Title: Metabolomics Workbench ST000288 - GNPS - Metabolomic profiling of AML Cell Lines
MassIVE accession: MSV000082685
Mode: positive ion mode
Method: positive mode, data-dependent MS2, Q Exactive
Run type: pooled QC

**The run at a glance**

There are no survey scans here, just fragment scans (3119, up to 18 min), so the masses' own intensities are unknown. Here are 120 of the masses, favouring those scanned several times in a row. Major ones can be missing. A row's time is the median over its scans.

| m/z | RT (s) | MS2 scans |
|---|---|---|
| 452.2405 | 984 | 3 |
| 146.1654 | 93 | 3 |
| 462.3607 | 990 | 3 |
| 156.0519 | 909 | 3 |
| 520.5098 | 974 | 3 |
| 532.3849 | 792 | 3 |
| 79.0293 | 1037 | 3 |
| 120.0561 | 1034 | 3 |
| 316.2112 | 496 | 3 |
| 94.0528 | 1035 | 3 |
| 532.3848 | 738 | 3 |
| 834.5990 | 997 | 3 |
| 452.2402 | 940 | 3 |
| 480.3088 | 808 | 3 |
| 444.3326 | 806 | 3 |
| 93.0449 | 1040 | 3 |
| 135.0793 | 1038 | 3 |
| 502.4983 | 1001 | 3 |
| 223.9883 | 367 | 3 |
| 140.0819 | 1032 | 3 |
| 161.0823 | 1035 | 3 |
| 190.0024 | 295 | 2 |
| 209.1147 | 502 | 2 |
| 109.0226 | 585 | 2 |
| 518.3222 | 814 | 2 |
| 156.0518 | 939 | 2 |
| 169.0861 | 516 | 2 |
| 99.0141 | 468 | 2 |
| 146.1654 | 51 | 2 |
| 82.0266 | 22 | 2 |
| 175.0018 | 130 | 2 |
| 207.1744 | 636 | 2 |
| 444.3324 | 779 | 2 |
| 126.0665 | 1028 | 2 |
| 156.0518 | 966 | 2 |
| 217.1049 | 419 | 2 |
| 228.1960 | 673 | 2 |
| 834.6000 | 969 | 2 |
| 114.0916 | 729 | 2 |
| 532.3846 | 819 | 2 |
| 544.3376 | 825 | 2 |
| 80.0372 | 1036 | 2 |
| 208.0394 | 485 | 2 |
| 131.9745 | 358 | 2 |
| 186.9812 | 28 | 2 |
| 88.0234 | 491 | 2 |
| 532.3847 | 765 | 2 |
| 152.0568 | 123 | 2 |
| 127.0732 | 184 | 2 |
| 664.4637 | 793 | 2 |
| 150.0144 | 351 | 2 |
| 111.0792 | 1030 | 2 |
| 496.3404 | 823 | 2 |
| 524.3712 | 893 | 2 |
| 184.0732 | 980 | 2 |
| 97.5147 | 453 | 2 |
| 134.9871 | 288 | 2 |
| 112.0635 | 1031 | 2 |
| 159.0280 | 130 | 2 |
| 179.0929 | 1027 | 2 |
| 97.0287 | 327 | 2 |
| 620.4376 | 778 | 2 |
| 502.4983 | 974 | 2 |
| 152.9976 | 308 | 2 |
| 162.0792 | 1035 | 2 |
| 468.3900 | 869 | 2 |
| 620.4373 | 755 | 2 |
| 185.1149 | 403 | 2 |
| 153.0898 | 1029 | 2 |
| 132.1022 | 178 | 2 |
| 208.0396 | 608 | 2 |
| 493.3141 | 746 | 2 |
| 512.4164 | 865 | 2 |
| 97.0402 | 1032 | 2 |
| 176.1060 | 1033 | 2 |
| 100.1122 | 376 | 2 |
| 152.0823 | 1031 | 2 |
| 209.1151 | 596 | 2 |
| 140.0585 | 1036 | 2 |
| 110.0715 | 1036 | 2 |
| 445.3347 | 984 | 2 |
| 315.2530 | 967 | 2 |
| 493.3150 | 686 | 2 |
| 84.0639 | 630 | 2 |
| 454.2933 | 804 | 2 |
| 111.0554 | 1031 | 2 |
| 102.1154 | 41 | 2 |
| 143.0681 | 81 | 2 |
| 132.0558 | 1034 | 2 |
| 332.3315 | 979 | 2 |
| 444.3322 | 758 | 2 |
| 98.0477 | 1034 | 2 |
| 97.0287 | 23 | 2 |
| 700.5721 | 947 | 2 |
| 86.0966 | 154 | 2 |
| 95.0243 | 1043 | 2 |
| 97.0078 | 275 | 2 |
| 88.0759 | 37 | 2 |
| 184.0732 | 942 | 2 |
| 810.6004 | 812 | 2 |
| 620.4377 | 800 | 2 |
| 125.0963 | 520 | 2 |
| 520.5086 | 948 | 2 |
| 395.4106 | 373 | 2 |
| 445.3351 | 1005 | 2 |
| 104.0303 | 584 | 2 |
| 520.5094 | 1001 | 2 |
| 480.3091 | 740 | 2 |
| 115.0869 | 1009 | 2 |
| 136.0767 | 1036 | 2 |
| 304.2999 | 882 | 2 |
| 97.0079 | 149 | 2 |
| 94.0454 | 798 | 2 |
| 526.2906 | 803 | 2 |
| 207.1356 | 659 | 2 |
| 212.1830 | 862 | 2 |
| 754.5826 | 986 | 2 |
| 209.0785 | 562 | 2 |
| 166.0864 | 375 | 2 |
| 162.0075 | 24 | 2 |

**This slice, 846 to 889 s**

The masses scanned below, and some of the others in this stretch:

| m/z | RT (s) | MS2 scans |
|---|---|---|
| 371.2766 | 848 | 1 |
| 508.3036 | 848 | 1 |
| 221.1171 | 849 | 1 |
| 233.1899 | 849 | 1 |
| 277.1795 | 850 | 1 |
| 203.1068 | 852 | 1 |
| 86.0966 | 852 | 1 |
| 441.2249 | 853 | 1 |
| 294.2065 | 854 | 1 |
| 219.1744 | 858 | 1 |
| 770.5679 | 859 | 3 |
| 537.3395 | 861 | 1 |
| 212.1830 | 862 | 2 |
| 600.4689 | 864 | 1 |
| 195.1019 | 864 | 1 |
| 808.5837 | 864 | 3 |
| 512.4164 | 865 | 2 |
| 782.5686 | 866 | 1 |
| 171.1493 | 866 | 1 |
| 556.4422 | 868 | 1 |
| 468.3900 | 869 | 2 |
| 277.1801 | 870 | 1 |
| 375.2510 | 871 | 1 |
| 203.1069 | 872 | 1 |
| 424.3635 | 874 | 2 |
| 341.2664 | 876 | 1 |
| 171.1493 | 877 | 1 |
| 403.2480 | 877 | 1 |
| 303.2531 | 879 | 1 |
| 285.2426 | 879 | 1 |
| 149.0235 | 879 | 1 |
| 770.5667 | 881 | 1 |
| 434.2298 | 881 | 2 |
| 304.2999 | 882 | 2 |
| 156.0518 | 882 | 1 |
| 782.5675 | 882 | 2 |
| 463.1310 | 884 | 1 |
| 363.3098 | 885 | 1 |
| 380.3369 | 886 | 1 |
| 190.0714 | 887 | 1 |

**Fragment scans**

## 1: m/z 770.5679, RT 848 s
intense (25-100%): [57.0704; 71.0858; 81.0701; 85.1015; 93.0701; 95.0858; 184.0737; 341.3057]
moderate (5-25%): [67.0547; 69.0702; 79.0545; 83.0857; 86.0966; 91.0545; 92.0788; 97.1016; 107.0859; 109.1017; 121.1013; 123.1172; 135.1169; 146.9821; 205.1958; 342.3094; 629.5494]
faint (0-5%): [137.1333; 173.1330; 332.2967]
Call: The ion is C43H81NO8P+. Class: Glycerophospholipids.
Fragment ions: 57.0704 = C4H9+; 67.0547 = C5H7+; 69.0702 = C5H9+; 71.0858 = C5H11+; 79.0545 = C6H7+; 81.0701 = C6H9+; 83.0857 = C6H11+; 85.1015 = C6H13+; 86.0966 = C5H12N+; 91.0545 = C7H7+; 93.0701 = C7H9+; 95.0858 = C7H11+; 97.1016 = C7H13+; 107.0859 = C8H11+; 109.1017 = C8H13+; 121.1013 = C9H13+; 123.1172 = C9H15+; 135.1169 = C10H15+; 137.1333 = C10H17+; 173.1330 = C13H17+; 184.0737 = C5H15NO4P+; 205.1958 = C15H25+; 332.2967 = C22H38NO+; 341.3057 = C21H41O3+; 629.5494 = C41H73O4+

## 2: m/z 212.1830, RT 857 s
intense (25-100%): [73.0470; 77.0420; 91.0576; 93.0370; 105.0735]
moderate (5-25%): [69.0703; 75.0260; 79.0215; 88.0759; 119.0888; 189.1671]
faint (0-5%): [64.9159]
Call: Unassigned.

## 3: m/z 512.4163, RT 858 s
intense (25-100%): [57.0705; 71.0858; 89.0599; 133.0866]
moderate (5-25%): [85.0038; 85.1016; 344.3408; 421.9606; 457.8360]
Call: Tentatively Dodecylheptaglycol, CCCCCCCCCCCCOCCOCCOCCOCCOCCOCCOCCO or a related isomer (C26H54O8, [M+NH4]+). Class: Organooxygen compounds.
Fragment ions: 57.0705 = C4H9+; 71.0858 = C5H11+; 85.1016 = C6H13+; 89.0599 = C4H9O2+; 133.0866 = C6H13O3+

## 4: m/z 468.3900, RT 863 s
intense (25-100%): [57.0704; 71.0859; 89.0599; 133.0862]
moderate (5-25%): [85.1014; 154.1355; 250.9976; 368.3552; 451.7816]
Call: Tentatively Hexaethylene glycol monododecyl ether, CCCCCCCCCCCCOCCOCCOCCOCCOCCOCCO or a related isomer (C24H50O7, [M+NH4]+). Class: Organooxygen compounds.
Fragment ions: 57.0704 = C4H9+; 71.0859 = C5H11+; 85.1014 = C6H13+

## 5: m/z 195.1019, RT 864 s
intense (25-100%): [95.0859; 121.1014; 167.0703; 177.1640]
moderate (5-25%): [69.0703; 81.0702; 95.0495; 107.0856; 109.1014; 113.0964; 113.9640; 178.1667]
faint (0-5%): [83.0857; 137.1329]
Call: C11H15O3+; most likely C11H14O3 as [M+H]+. No structure assigned.
Fragment ions: 69.0703 = C5H9+; 81.0702 = C6H9+; 83.0857 = C6H11+; 95.0495 = C6H7O+; 95.0859 = C7H11+; 107.0856 = C8H11+ loss of C3H4O3; 109.1014 = C8H13+ loss of C3H2O3; 113.0964 = C7H13O+ loss of C4H2O2; 121.1014 = C9H13+ loss of C2H2O3; 167.0703 = C9H11O3+ loss of C2H4

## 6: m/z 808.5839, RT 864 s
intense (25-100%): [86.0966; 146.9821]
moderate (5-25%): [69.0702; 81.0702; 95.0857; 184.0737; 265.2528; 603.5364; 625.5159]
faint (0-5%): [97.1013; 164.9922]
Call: C44H84NNaO8P+; most likely C44H84NO8P as [M+Na]+. No structure assigned. Class: Glycerophospholipids.
Fragment ions: 69.0702 = C5H9+; 81.0702 = C6H9+; 86.0966 = C5H12N+; 95.0857 = C7H11+; 97.1013 = C7H13+; 146.9821 = C2H5NaO4P+; 164.9922 = C2H7NaO5P+; 265.2528 = C18H33O+; 603.5364 = C39H71O4+

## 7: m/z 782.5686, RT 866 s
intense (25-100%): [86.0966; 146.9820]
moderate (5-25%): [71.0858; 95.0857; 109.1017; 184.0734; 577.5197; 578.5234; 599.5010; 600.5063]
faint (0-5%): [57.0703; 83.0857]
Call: [M+Na]+ of PC 34:1, C42H82NO8P.
Fragment ions: 57.0703 = C4H9+; 71.0858 = C5H11+; 83.0857 = C6H11+; 86.0966 = C5H12N+; 95.0857 = C7H11+; 109.1017 = C8H13+; 146.9820 = C2H5NaO4P+; 599.5010 = C37H68NaO4+

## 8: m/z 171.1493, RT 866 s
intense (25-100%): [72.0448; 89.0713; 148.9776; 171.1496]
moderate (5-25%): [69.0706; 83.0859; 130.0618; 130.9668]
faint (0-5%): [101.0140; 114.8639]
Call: C9H19N2O+; most likely C9H18N2O as [M+H]+. No structure assigned.
Fragment ions: 69.0706 = C5H9+; 72.0448 = C3H6NO+ loss of C6H13N; 83.0859 = C6H11+ loss of C3H8N2O; 89.0713 = C3H9N2O+ loss of C6H10; 171.1496 = precursor
Candidates for C9H18N2O [M+H]+, with the chance of each: 3-Cyclohexyl-1,1-dimethylurea, CN(C)C(=O)NC1CCCCC1 0.14; not listed 0.86

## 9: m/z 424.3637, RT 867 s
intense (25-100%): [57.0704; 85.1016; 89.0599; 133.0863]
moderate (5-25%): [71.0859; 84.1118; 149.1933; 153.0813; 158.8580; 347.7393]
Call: Tentatively Laureth-5, CCCCCCCCCCCCOCCOCCOCCOCCOCCO or a related isomer (C22H46O6, [M+NH4]+). Class: Organooxygen compounds.
Fragment ions: 57.0704 = C4H9+; 71.0859 = C5H11+; 85.1016 = C6H13+

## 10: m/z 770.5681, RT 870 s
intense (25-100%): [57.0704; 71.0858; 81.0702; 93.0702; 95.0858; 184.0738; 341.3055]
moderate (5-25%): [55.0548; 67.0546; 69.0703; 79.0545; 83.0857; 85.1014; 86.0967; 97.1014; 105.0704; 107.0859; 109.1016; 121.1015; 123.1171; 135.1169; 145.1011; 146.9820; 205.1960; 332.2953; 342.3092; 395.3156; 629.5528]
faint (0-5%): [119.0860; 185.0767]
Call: The ion is C43H81NO8P+. Class: Glycerophospholipids.
Fragment ions: 55.0548 = C4H7+; 57.0704 = C4H9+; 67.0546 = C5H7+; 69.0703 = C5H9+; 71.0858 = C5H11+; 79.0545 = C6H7+; 81.0702 = C6H9+; 83.0857 = C6H11+; 85.1014 = C6H13+; 86.0967 = C5H12N+; 93.0702 = C7H9+; 95.0858 = C7H11+; 97.1014 = C7H13+; 105.0704 = C8H9+; 107.0859 = C8H11+; 109.1016 = C8H13+; 119.0860 = C9H11+; 121.1015 = C9H13+; 123.1171 = C9H15+; 135.1169 = C10H15+; 145.1011 = C11H13+; 184.0738 = C5H15NO4P+; 205.1960 = C15H25+; 332.2953 = C22H38NO+; 341.3055 = C21H41O3+; 395.3156 = C24H43O4+; 629.5528 = C41H73O4+

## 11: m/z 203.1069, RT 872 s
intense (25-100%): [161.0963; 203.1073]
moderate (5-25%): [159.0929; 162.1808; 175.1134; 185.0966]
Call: C13H15O2+; most likely C13H14O2 as [M+H]+. No structure assigned.
Fragment ions: 161.0963 = C11H13O+ loss of C2H2O; 185.0966 = C13H13O+ loss of H2O; 203.1073 = precursor

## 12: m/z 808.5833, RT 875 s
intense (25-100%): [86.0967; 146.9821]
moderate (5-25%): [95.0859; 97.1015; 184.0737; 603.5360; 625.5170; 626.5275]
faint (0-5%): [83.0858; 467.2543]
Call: C44H84NNaO8P+; most likely C44H84NO8P as [M+Na]+. No structure assigned. Class: Glycerophospholipids.
Fragment ions: 83.0858 = C6H11+; 86.0967 = C5H12N+; 95.0859 = C7H11+; 97.1015 = C7H13+; 146.9821 = C2H5NaO4P+; 467.2543 = C23H41NaO6P+

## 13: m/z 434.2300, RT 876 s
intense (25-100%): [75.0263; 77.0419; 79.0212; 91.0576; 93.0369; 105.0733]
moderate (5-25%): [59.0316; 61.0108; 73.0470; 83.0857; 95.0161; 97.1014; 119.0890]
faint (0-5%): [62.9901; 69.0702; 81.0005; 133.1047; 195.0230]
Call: Ranked ion formulas (unconfirmed): C23H36N3OS2+ 0.15.

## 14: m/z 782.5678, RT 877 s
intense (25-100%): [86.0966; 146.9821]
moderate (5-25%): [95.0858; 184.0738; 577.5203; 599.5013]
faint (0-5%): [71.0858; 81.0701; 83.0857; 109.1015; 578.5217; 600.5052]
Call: [M+Na]+ of PC 34:1, C42H82NO8P.
Fragment ions: 71.0858 = C5H11+; 81.0701 = C6H9+; 83.0857 = C6H11+; 86.0966 = C5H12N+; 95.0858 = C7H11+; 109.1015 = C8H13+; 146.9821 = C2H5NaO4P+; 599.5013 = C37H68NaO4+

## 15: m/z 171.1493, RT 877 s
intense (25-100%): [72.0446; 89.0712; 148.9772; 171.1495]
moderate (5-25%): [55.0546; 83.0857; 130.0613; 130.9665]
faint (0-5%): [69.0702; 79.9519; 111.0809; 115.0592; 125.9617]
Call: [M+H]+ of C9H18N2O, probably 3-Cyclohexyl-1,1-dimethylurea, CN(C)C(=O)NC1CCCCC1.
Fragment ions: 55.0546 = C4H7+; 69.0702 = C5H9+; 72.0446 = C3H6NO+ loss of C6H13N; 83.0857 = C6H11+ loss of C3H8N2O; 89.0712 = C3H9N2O+ loss of C6H10; 111.0809 = C7H11O+ loss of C2H8N2; 171.1495 = precursor
Candidates for C9H18N2O [M+H]+, with the chance of each: 3-Cyclohexyl-1,1-dimethylurea, CN(C)C(=O)NC1CCCCC1 0.73; not listed 0.27

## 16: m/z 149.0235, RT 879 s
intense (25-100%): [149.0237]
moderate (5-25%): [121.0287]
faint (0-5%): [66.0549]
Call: The ion is C8H5O3+. This scan alone may not settle the call.
Fragment ions: 121.0287 = C7H5O2+ loss of CO; 149.0237 = precursor

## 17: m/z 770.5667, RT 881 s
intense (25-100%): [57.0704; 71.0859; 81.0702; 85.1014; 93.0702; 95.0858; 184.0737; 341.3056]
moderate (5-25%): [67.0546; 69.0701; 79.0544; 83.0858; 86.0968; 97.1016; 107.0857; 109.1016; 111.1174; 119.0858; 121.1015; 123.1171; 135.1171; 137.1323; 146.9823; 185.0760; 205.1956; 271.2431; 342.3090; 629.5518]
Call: The ion is C43H81NO8P+. Class: Glycerophospholipids.
Fragment ions: 57.0704 = C4H9+; 67.0546 = C5H7+; 69.0701 = C5H9+; 71.0859 = C5H11+; 79.0544 = C6H7+; 81.0702 = C6H9+; 83.0858 = C6H11+; 85.1014 = C6H13+; 86.0968 = C5H12N+; 93.0702 = C7H9+; 95.0858 = C7H11+; 97.1016 = C7H13+; 107.0857 = C8H11+; 109.1016 = C8H13+; 111.1174 = C8H15+; 119.0858 = C9H11+; 121.1015 = C9H13+; 123.1171 = C9H15+; 135.1171 = C10H15+; 137.1323 = C10H17+; 184.0737 = C5H15NO4P+; 205.1956 = C15H25+; 271.2431 = C20H31+; 341.3056 = C21H41O3+; 629.5518 = C41H73O4+

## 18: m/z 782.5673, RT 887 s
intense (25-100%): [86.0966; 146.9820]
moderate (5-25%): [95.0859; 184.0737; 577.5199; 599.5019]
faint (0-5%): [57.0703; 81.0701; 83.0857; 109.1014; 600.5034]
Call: [M+Na]+ of PC 34:1, C42H82NO8P.
Fragment ions: 57.0703 = C4H9+; 81.0701 = C6H9+; 83.0857 = C6H11+; 86.0966 = C5H12N+; 95.0859 = C7H11+; 109.1014 = C8H13+; 146.9820 = C2H5NaO4P+; 599.5019 = C37H68NaO4+

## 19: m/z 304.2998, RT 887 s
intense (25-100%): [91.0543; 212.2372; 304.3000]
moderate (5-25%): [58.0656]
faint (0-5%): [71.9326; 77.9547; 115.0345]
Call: Benzododecinium, CCCCCCCCCCCC[N+](C)(C)Cc1ccccc1 or a close isomer (C21H38N, [M]+). Class: Benzene and substituted derivatives.
Fragment ions: 58.0656 = C3H8N+; 91.0543 = C7H7+; 212.2372 = C14H30N+ loss of C7H8; 304.3000 = precursor

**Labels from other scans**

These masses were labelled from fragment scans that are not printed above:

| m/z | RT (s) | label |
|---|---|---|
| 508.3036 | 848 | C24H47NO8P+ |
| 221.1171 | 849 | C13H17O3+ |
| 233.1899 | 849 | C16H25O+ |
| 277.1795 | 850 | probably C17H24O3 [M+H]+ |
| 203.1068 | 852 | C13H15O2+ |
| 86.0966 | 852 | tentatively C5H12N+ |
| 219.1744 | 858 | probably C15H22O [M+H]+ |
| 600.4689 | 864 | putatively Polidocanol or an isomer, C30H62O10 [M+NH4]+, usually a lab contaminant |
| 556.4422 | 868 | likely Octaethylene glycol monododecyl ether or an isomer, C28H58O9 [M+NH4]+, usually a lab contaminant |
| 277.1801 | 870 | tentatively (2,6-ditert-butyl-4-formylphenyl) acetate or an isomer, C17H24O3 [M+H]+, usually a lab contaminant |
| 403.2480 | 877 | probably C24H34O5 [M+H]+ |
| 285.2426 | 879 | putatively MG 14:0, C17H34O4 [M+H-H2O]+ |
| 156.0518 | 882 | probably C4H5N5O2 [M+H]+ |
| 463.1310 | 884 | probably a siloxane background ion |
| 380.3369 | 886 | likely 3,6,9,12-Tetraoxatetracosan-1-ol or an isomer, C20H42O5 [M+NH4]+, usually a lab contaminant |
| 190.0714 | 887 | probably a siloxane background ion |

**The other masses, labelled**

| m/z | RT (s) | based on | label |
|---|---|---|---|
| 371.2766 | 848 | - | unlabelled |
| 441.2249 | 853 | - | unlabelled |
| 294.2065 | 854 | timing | probably [M+NH4]+ of the molecule that gives 277.1795 (C17H24O3) |
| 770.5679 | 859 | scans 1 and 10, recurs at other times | C43H81NO8P+ (perhaps background, or a peak's tail) |
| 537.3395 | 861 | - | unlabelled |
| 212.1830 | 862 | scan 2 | unlabelled |
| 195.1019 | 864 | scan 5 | probably C11H14O3 [M+H]+ |
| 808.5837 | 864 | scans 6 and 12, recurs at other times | probably C44H84NO8P [M+Na]+ (perhaps background, or a peak's tail) |
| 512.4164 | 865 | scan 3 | tentatively Dodecylheptaglycol or an isomer, C26H54O8 [M+NH4]+, usually a lab contaminant |
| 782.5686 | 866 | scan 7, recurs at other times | PC 34:1, C42H82NO8P [M+Na]+ (perhaps background, or a peak's tail) |
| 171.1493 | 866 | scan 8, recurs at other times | probably C9H18N2O [M+H]+ (perhaps background, or a peak's tail) |
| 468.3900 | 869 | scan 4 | tentatively Hexaethylene glycol monododecyl ether or an isomer, C24H50O7 [M+NH4]+, usually a lab contaminant |
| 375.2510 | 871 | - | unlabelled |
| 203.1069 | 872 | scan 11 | probably C13H14O2 [M+H]+ |
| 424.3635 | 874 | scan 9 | tentatively Laureth-5 or an isomer, C22H46O6 [M+NH4]+, usually a lab contaminant |
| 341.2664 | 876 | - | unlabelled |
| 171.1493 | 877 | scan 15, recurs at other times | likely 3-Cyclohexyl-1,1-dimethylurea, C9H18N2O [M+H]+ (perhaps background, or a peak's tail) |
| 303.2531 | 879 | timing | probably [M+H]+ of the molecule that gives 285.2426 (putatively MG 14:0) |
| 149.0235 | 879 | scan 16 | probably C8H5O3+ |
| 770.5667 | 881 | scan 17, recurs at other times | C43H81NO8P+ (perhaps background, or a peak's tail) |
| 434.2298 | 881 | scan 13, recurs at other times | unlabelled (perhaps background, or a peak's tail) |
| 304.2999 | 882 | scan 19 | Benzododecinium or an isomer, C21H38N [M]+, usually a lab contaminant |
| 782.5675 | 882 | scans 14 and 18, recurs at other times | PC 34:1, C42H82NO8P [M+Na]+ (perhaps background, or a peak's tail) |
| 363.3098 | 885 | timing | probably [M+H]+ of the molecule that gives 380.3369 (likely 3,6,9,12-Tetraoxatetracosan-1-ol or an isomer), usually a lab contaminant |

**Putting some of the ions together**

- At 850 s, 2 masses probably come from one molecule, C17H24O3: 277.1795 [M+H]+ and 294.2065 [M+NH4]+.
- At 879 s, 2 masses probably come from one molecule, putatively MG 14:0 (C17H34O4): 285.2426 [M+H-H2O]+ and 303.2531 [M+H]+.
- At 886 s, 2 masses probably come from one molecule, likely 3,6,9,12-Tetraoxatetracosan-1-ol or an isomer (C20H42O5), usually a lab contaminant: 380.3369 [M+NH4]+ and 363.3098 [M+H]+.